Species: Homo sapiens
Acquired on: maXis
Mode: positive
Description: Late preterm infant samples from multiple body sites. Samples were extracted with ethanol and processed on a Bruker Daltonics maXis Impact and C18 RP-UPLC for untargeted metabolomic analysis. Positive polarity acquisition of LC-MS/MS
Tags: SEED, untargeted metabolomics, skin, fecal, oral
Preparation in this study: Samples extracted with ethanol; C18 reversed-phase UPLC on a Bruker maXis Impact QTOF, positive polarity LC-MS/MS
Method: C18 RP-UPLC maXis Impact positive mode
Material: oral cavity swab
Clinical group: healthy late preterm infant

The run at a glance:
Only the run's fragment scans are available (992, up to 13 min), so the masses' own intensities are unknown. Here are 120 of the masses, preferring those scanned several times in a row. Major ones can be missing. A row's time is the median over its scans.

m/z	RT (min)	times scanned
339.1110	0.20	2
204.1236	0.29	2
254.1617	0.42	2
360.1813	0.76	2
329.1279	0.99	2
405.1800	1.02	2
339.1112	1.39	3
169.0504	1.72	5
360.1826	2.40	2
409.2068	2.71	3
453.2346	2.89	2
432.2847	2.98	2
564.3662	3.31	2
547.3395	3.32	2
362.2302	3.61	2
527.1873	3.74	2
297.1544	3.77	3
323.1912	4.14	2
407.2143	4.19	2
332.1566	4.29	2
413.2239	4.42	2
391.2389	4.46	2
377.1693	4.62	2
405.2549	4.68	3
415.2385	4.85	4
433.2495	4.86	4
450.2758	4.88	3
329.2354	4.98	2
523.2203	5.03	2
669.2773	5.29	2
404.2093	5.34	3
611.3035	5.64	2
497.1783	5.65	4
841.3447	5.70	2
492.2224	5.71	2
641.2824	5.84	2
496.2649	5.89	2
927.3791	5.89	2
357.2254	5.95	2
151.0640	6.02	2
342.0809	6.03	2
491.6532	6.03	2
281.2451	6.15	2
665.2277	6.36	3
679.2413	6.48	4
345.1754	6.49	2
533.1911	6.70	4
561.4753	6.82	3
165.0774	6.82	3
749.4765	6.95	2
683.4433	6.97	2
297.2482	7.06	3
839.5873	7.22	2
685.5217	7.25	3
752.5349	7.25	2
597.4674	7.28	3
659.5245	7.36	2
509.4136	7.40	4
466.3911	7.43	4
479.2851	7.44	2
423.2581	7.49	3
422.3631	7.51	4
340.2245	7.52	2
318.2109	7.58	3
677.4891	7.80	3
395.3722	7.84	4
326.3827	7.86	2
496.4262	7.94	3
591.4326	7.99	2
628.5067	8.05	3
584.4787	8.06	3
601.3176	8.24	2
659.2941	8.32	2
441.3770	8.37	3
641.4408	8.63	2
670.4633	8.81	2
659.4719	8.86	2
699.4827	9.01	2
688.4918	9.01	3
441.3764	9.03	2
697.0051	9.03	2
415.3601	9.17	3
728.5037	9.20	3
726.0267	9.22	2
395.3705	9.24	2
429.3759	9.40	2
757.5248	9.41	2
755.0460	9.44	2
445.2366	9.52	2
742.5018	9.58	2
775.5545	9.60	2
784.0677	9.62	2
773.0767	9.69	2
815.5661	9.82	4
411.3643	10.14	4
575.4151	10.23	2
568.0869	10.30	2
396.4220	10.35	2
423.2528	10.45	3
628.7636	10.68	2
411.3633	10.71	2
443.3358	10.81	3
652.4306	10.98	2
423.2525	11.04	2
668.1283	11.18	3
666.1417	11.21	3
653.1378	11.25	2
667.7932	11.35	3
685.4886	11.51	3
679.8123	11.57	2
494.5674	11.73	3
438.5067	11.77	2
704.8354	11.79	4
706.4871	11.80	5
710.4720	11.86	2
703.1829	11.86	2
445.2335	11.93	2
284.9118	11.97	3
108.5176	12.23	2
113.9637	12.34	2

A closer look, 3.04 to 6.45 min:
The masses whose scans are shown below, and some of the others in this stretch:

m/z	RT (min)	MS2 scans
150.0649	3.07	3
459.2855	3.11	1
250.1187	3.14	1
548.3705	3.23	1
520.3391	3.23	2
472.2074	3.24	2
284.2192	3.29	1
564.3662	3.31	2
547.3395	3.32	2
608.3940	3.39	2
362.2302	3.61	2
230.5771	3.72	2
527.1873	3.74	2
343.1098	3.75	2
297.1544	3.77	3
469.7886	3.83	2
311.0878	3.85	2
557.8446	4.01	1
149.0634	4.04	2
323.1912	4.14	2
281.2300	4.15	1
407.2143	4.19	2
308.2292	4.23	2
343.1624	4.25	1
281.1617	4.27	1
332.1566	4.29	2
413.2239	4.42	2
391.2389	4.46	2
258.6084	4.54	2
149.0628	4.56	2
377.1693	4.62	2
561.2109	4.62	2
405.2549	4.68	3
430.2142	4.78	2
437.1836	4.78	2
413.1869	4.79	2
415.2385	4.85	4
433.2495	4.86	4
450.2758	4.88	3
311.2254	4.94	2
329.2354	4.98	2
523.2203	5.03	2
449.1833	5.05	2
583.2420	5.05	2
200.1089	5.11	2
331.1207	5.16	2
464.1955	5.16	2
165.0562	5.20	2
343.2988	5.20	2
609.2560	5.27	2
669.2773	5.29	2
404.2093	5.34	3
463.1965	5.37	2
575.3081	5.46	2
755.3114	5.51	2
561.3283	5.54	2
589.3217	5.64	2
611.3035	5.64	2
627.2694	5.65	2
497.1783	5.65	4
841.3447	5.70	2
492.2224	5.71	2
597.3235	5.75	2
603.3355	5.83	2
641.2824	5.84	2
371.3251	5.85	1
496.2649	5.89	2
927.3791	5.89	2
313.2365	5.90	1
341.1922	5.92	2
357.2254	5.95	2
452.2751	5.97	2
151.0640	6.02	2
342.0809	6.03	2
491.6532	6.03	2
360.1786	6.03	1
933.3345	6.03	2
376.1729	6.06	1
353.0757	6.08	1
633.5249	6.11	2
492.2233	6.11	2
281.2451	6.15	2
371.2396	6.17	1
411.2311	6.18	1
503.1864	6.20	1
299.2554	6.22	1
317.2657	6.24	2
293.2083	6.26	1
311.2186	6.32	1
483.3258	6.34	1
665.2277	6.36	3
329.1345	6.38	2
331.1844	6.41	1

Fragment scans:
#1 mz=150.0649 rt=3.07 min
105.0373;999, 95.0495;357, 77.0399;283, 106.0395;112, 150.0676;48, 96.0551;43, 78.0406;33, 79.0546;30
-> Best ion formula, uncertain: C7H8N3O+. A better scan would help confirm this.

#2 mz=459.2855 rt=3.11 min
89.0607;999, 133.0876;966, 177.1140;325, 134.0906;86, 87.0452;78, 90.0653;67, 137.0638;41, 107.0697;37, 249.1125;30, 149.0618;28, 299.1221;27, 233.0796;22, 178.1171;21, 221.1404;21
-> [M+H]+ of C20H42O11, probably decaethylene glycol, OCCOCCOCCOCCOCCOCCOCCOCCOCCOCCO. Likely class: Organooxygen compounds.
Chance of each structure for C20H42O11 [M+H]+: 87% decaethylene glycol, OCCOCCOCCOCCOCCOCCOCCOCCOCCOCCO; 13% not listed
Peak assignments: m/z 87.0452 C4H7O2+; m/z 89.0607 C4H9O2+ (piece *CCOCCO); m/z 133.0876 C6H13O3+ (piece *CCOCCOCCO); m/z 177.1140 C8H17O4+ (piece *CCOCCOCCOCCO)

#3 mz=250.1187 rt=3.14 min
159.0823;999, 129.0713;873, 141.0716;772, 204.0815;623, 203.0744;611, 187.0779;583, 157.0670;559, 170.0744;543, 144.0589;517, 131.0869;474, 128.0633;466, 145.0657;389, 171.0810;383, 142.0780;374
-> Best ion formula, uncertain: C14H17O4+. The selected precursor is its M+1 isotope peak.

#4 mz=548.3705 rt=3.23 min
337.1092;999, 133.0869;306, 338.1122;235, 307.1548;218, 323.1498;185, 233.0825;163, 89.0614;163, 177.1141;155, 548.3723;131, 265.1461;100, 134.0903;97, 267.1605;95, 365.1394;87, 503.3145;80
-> Best ion formula, uncertain: C24H54NO12+. A better scan would help confirm this. Much of the strong signal is not assigned to this ion.

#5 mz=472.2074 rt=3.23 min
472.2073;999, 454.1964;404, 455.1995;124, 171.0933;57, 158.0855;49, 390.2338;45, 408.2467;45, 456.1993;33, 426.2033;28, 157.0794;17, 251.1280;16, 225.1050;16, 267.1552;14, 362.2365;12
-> Tentative formulas, best first: C25H31FN3O3S+ 0.20. Losses from the precursor: H2O to 454.1964.

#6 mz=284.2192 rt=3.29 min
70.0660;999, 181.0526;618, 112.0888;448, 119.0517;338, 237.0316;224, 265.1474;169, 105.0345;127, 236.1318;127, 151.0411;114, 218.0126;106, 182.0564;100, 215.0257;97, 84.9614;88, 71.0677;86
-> Best ion formula, uncertain: C16H30NO3+. A better scan would help confirm this.

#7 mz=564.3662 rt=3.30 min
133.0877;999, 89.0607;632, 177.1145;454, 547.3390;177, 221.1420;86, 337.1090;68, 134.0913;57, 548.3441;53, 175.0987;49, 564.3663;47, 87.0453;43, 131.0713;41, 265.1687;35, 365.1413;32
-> Best ion formula, uncertain: C24H54NO13+. A better scan would help confirm this.
Peak assignments: m/z 87.0453 C4H7O2+; m/z 89.0607 C4H9O2+; m/z 131.0713 C6H11O3+; m/z 133.0877 C6H13O3+; m/z 175.0987 C8H15O4+; m/z 547.3390 C24H51O13+ loss of NH3; m/z 564.3663 precursor

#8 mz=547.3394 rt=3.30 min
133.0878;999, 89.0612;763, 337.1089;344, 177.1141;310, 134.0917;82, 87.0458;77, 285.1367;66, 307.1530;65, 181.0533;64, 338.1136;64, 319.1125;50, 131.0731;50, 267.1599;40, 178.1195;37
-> [M+H]+ of C24H50O13, probably dodecaethylene glycol, OCCOCCOCCOCCOCCOCCOCCOCCOCCOCCOCCOCCO. Likely class: Organooxygen compounds.
Chance of each structure for C24H50O13 [M+H]+: 77% dodecaethylene glycol, OCCOCCOCCOCCOCCOCCOCCOCCOCCOCCOCCOCCO; 23% not listed
Peak assignments: m/z 87.0458 C4H7O2+; m/z 89.0612 C4H9O2+ (piece *CCOCCO); m/z 133.0878 C6H13O3+ (piece *CCOCCOCCO); m/z 177.1141 C8H17O4+ (piece *CCOCCOCCOCCO); m/z 267.1599 C15H23O4+; m/z 285.1367 C14H21O6+

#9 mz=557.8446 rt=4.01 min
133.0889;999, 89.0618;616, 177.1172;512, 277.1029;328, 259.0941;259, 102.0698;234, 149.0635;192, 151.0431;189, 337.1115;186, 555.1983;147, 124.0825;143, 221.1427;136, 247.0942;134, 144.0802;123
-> Low-mass fragments fit 89.0618 C4H9O2+. Commonly read as 89.0618 (polyethylene glycol unit), though other structures fit.

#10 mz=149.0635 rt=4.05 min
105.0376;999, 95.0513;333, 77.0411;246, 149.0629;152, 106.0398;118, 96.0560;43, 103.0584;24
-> Tentative formulas, best first: C6H13O2S+ 0.87. Assuming C6H13O2S+: assigned product ions: 105.0376 C4H9OS+, 95.0513 C6H7O+, 77.0411 C3H9S+.

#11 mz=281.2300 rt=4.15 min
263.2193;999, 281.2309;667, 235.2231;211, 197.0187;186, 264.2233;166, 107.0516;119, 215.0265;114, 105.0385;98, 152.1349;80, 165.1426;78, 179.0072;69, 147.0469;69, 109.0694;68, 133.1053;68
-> Losses from the precursor: H2O to 263.2193, CH2O2 to 235.2231.

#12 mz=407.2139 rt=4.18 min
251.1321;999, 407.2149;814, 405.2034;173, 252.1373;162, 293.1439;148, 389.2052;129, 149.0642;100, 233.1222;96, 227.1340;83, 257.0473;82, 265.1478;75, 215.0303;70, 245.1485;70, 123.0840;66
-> Tentative formulas, best first: C22H29F2N2O3+ 0.86. Top candidate: [M+H]+ of C22H28F2N2O3. Assuming C22H29F2N2O3+: assigned product ions: 389.2052 C22H27F2N2O2+, 245.1485 C12H19F2N2O+, 227.1340 C12H17F2N2+. Losses from the precursor: H2O to 389.2052.

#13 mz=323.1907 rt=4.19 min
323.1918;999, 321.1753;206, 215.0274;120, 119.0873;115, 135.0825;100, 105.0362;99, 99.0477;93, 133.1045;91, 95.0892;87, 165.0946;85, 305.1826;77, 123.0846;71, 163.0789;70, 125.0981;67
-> Losses from the precursor: H2O to 305.1826. Low-mass fragments fit 125.0981 C8H13O+.

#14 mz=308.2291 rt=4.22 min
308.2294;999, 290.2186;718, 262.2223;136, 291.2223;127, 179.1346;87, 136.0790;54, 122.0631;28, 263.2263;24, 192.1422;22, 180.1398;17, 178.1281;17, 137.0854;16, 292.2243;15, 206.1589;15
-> Losses from the precursor: H2O to 290.2186, CH2O2 to 262.2223.

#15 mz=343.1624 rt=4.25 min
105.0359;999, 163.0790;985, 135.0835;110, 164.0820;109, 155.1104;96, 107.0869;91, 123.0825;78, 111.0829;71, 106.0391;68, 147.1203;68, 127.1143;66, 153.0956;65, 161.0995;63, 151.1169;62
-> Low-mass fragments fit 123.0825 C8H11O+, 107.0869 C8H11+.

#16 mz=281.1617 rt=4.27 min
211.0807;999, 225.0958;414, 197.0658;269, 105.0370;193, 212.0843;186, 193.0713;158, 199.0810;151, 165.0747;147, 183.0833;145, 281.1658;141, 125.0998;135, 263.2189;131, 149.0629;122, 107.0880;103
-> Best ion formula, uncertain: C18H21N2O+. Much of the strong signal is not assigned to this ion.

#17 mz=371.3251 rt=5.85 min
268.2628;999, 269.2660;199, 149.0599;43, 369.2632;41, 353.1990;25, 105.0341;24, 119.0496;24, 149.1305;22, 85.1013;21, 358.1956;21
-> Best ion formula, uncertain: C21H43N2O3+.
Peak assignments: m/z 149.0599 C9H9O2+; m/z 268.2628 C17H34NO+ loss of C4H9NO2

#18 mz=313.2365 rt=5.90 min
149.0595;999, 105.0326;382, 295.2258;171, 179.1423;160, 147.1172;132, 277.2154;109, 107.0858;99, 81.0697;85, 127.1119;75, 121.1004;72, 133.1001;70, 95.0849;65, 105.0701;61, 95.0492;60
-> The ion is C18H33O4+. A better scan would help confirm this.
Peak assignments: m/z 81.0697 C6H9+; m/z 95.0492 C6H7O+; m/z 95.0849 C7H11+; m/z 105.0326 C7H5O+; m/z 105.0701 C8H9+; m/z 107.0858 C8H11+; m/z 121.1004 C9H13+ loss of C9H20O4; m/z 127.1119 C8H15O+ loss of C10H18O3; m/z 133.1001 C10H13+; m/z 147.1172 C11H15+; m/z 149.0595 C9H9O2+; m/z 179.1423 C12H19O+ loss of C6H14O3; m/z 277.2154 C18H29O2+ loss of 2 H2O; m/z 295.2258 C18H31O3+ loss of H2O

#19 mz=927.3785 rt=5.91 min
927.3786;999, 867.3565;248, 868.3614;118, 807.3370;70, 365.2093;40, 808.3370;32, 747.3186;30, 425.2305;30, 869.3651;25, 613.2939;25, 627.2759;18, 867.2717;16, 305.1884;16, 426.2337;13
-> Losses from the precursor: C2H4O2 to 867.3565, C6H12O6 to 747.3186.

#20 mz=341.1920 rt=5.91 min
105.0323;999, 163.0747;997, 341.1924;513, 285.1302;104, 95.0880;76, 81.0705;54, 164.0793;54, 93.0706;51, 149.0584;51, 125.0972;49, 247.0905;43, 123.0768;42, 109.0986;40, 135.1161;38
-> Losses from the precursor: C4H8 to 285.1302. Low-mass fragments fit 93.0706 C7H9+.

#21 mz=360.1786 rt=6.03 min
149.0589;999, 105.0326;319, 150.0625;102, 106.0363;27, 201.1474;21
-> Best ion formula, uncertain: C20H26NO5+.
Peak assignments: m/z 105.0326 C7H5O+; m/z 149.0589 C9H9O2+

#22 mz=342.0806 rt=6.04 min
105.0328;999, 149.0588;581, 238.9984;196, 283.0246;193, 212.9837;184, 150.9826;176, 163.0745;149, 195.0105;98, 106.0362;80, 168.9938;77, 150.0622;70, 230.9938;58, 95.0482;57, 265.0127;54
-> Likely calcium adduct ion: CaC17H19N2OCl+.

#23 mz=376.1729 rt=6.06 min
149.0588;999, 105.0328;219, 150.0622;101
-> [M+NH4]+ of C20H22O6, probably Triethylene glycol dibenzoate, O=C(OCCOCCOCCOC(=O)c1ccccc1)c1ccccc1. Likely class: Benzene and substituted derivatives. A better scan would help confirm this.
Chance of each structure for C20H22O6 [M+NH4]+: 90% Triethylene glycol dibenzoate, O=C(OCCOCCOCCOC(=O)c1ccccc1)c1ccccc1; 10% not listed
Peak assignments: m/z 105.0328 C7H5O+ benzoyl; m/z 149.0588 C9H9O2+ (piece *CCOC(=O)c1ccccc1)

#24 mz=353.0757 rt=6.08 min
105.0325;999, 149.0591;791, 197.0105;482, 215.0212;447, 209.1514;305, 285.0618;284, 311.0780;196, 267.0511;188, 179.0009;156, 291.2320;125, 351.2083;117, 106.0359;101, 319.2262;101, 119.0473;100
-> Tentative formulas, best first: C11H18N2O9P+ 0.11.

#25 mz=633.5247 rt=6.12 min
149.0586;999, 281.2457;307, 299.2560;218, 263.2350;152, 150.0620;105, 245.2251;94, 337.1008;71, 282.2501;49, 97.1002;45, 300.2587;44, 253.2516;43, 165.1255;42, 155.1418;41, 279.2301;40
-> Best ion formula, uncertain: C36H73O8+. A better scan would help confirm this.
Peak assignments: m/z 97.1002 C7H13+; m/z 149.0586 C9H9O2+; m/z 155.1418 C10H19O+; m/z 245.2251 C18H29+; m/z 253.2516 C17H33O+; m/z 263.2350 C18H31O+; m/z 279.2301 C18H31O2+; m/z 281.2457 C18H33O2+; m/z 299.2560 C18H35O3+

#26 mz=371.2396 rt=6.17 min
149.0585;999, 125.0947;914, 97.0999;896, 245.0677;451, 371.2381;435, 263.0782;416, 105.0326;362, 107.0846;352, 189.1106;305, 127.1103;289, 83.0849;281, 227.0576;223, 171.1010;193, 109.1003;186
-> Low-mass fragments fit 97.0999 C7H13+, 83.0849 C6H11+.

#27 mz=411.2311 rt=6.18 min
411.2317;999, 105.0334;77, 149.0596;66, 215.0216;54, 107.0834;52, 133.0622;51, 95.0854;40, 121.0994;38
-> Best ion formula, uncertain: C20H36NaO7+.
Peak assignments: m/z 95.0854 C7H11+; m/z 105.0334 C7H5O+; m/z 133.0622 C7H10NaO+; m/z 411.2317 precursor

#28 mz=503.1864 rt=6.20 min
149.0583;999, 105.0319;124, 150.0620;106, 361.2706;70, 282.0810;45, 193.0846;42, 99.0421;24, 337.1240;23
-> C26H31O10+; most likely C26H30O10 as [M+H]+. No structure assigned. A better scan would help confirm this.
Chance of each structure for C26H30O10 [M+H]+: 18% O=C(CCC(=O)OCCOCCOC(=O)c1ccccc1)OCCOCCOC(=O)c1ccccc1 (in silico); 82% not listed
Peak assignments: m/z 105.0319 C7H5O+; m/z 149.0583 C9H9O2+; m/z 193.0846 C11H13O3+

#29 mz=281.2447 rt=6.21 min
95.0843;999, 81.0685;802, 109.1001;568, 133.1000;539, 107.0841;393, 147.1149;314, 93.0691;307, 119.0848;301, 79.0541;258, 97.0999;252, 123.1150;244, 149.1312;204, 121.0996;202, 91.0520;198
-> Best ion formula, uncertain: C18H33O2+. A better scan would help confirm this.
Peak assignments: m/z 79.0541 C6H7+; m/z 81.0685 C6H9+; m/z 93.0691 C7H9+ loss of C11H24O2; m/z 95.0843 C7H11+ loss of C11H22O2; m/z 97.0999 C7H13+ loss of C11H20O2; m/z 107.0841 C8H11+ loss of C10H22O2; m/z 109.1001 C8H13+ loss of C10H20O2; m/z 119.0848 C9H11+; m/z 133.1000 C10H13+; m/z 149.1312 C11H17+ loss of C7H16O2

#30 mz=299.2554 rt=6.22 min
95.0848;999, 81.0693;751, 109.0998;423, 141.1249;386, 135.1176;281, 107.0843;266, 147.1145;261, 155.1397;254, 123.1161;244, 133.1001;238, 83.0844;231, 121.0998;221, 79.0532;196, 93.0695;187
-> C18H35O3+; most likely C18H34O3 as [M+H]+. No structure assigned. Likely class: Fatty Acyls. A better scan would help confirm this.
Peak assignments: m/z 79.0532 C6H7+; m/z 81.0693 C6H9+; m/z 83.0844 C6H11+; m/z 93.0695 C7H9+; m/z 95.0848 C7H11+; m/z 107.0843 C8H11+; m/z 109.0998 C8H13+ loss of C10H22O3; m/z 121.0998 C9H13+; m/z 123.1161 C9H15+ loss of C9H20O3; m/z 133.1001 C10H13+; m/z 135.1176 C10H15+

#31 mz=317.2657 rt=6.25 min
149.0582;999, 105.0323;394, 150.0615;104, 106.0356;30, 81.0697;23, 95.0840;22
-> The ion is C18H37O4+. A better scan would help confirm this. Much of the strong signal is not assigned to this ion.

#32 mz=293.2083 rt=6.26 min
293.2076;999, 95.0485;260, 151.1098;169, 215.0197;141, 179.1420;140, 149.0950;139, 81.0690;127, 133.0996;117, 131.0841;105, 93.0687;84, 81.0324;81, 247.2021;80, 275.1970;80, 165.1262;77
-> Losses from the precursor: H2O to 275.1970, CH2O2 to 247.2021.

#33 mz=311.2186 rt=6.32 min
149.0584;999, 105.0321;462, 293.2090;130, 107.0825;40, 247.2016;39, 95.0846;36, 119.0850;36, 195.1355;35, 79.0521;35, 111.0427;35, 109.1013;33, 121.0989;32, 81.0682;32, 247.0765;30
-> The ion is C18H31O4+. A better scan would help confirm this.
Peak assignments: m/z 105.0321 C7H5O+; m/z 149.0584 C9H9O2+; m/z 293.2090 C18H29O3+ loss of H2O

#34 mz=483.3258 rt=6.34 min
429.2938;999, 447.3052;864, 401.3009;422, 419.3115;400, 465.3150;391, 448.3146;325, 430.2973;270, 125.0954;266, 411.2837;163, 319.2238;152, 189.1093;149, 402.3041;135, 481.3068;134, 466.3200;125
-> Tentative formulas, best first: C26H47N2O4S+ 0.49. Losses from the precursor: H2O to 465.3150, 2 H2O to 447.3052, 3 H2O to 429.2938, CH2O2 + H2O to 419.3115.

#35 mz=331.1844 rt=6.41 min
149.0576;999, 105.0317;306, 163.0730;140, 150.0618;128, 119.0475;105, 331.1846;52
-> Best ion formula, uncertain: C18H28NaO4+. A better scan would help confirm this.
Chance of each structure for C18H28O4 [M+Na]+: 31% 2-(2-heptoxyethoxy)ethyl benzoate, CCCCCCCOCCOCCOC(=O)c1ccccc1; 69% not listed
Peak assignments: m/z 105.0317 C5H6NaO+; m/z 119.0475 C6H8NaO+; m/z 149.0576 C7H10NaO2+ loss of C11H18O2; m/z 163.0730 C8H12NaO2+ loss of C10H16O2

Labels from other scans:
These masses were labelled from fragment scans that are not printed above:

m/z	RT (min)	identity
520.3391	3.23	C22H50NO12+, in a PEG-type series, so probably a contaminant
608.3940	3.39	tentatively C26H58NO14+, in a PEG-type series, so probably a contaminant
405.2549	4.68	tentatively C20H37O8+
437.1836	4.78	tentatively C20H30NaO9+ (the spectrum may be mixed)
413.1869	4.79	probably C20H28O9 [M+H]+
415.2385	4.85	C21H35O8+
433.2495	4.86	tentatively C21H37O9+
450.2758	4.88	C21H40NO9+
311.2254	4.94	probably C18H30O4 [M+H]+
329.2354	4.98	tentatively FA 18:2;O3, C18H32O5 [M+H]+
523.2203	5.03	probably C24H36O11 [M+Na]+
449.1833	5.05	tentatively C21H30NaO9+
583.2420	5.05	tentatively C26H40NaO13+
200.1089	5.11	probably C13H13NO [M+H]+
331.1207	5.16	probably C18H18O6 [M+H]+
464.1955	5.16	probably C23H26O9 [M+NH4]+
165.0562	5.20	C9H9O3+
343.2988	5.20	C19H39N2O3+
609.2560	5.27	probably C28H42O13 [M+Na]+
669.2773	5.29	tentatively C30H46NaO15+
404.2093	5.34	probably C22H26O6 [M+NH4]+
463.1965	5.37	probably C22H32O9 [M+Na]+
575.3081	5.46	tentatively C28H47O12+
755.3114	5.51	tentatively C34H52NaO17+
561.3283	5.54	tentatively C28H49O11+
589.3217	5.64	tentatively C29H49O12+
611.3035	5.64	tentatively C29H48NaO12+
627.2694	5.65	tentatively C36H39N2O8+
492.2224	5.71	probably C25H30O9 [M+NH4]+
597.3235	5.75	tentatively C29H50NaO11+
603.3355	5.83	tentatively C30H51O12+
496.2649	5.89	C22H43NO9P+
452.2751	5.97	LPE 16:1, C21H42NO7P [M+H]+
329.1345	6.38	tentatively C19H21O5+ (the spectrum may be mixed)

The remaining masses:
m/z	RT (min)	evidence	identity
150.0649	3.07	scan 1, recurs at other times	tentatively C7H8N3O+ (perhaps background, or a peak's tail)
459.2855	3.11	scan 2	likely decaethylene glycol, C20H42O11 [M+H]+, usually a lab contaminant
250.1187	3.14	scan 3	perhaps an isotope peak of C14H17O4+
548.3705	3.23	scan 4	tentatively C24H54NO12+ (the spectrum may be mixed)
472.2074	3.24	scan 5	unknown
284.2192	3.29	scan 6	tentatively C16H30NO3+
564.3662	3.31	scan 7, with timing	probably [M+NH4]+ of the molecule that gives 547.3395 (likely dodecaethylene glycol), usually a lab contaminant
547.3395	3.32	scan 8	likely dodecaethylene glycol, C24H50O13 [M+H]+, usually a lab contaminant
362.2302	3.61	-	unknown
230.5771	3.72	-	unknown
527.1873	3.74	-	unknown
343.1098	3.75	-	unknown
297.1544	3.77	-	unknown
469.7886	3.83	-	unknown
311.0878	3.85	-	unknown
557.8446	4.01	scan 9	unknown
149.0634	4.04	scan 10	unknown
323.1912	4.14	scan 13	unknown
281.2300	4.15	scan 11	unknown
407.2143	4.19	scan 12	unknown
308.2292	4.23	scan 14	unknown
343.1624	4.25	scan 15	unknown
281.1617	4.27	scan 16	tentatively C18H21N2O+ (the spectrum may be mixed)
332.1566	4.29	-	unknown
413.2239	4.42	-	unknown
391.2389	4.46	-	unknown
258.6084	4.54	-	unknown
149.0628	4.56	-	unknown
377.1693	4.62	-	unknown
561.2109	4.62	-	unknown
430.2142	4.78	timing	probably [M+NH4]+ of the molecule that gives 413.1869 (C20H28O9)
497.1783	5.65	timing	probably [M+Na]+ of the molecule that gives 492.2224 (C25H30O9)
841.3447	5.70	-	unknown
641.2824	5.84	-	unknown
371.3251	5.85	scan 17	tentatively C21H43N2O3+
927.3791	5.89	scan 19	unknown
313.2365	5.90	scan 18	probably C18H33O4+
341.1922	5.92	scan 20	unknown
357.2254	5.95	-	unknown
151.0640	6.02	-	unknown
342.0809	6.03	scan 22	probably a calcium adduct ion
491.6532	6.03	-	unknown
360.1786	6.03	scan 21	tentatively C20H26NO5+
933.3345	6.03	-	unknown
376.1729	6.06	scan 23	likely Triethylene glycol dibenzoate, C20H22O6 [M+NH4]+, usually a lab contaminant
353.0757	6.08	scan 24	unknown
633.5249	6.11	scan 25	tentatively C36H73O8+
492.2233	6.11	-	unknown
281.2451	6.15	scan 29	tentatively C18H33O2+
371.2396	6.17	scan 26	unknown
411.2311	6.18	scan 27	tentatively C20H36NaO7+
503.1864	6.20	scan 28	probably C26H30O10 [M+H]+
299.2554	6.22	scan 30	probably C18H34O3 [M+H]+
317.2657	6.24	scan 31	probably C18H37O4+ (the spectrum may be mixed)
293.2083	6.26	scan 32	unknown
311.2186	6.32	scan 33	probably C18H31O4+
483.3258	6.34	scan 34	unknown
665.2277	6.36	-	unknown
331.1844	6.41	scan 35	tentatively C18H28NaO4+

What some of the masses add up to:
- At 3.32 min, 2 masses probably come from one molecule, likely dodecaethylene glycol (C24H50O13), usually a lab contaminant: 547.3395 [M+H]+ and 564.3662 [M+NH4]+.
- At 4.79 min, 2 masses probably come from one molecule, C20H28O9: 413.1869 [M+H]+ and 430.2142 [M+NH4]+.
- At 5.71 min, 2 masses probably come from one molecule, C25H30O9: 492.2224 [M+NH4]+ and 497.1783 [M+Na]+.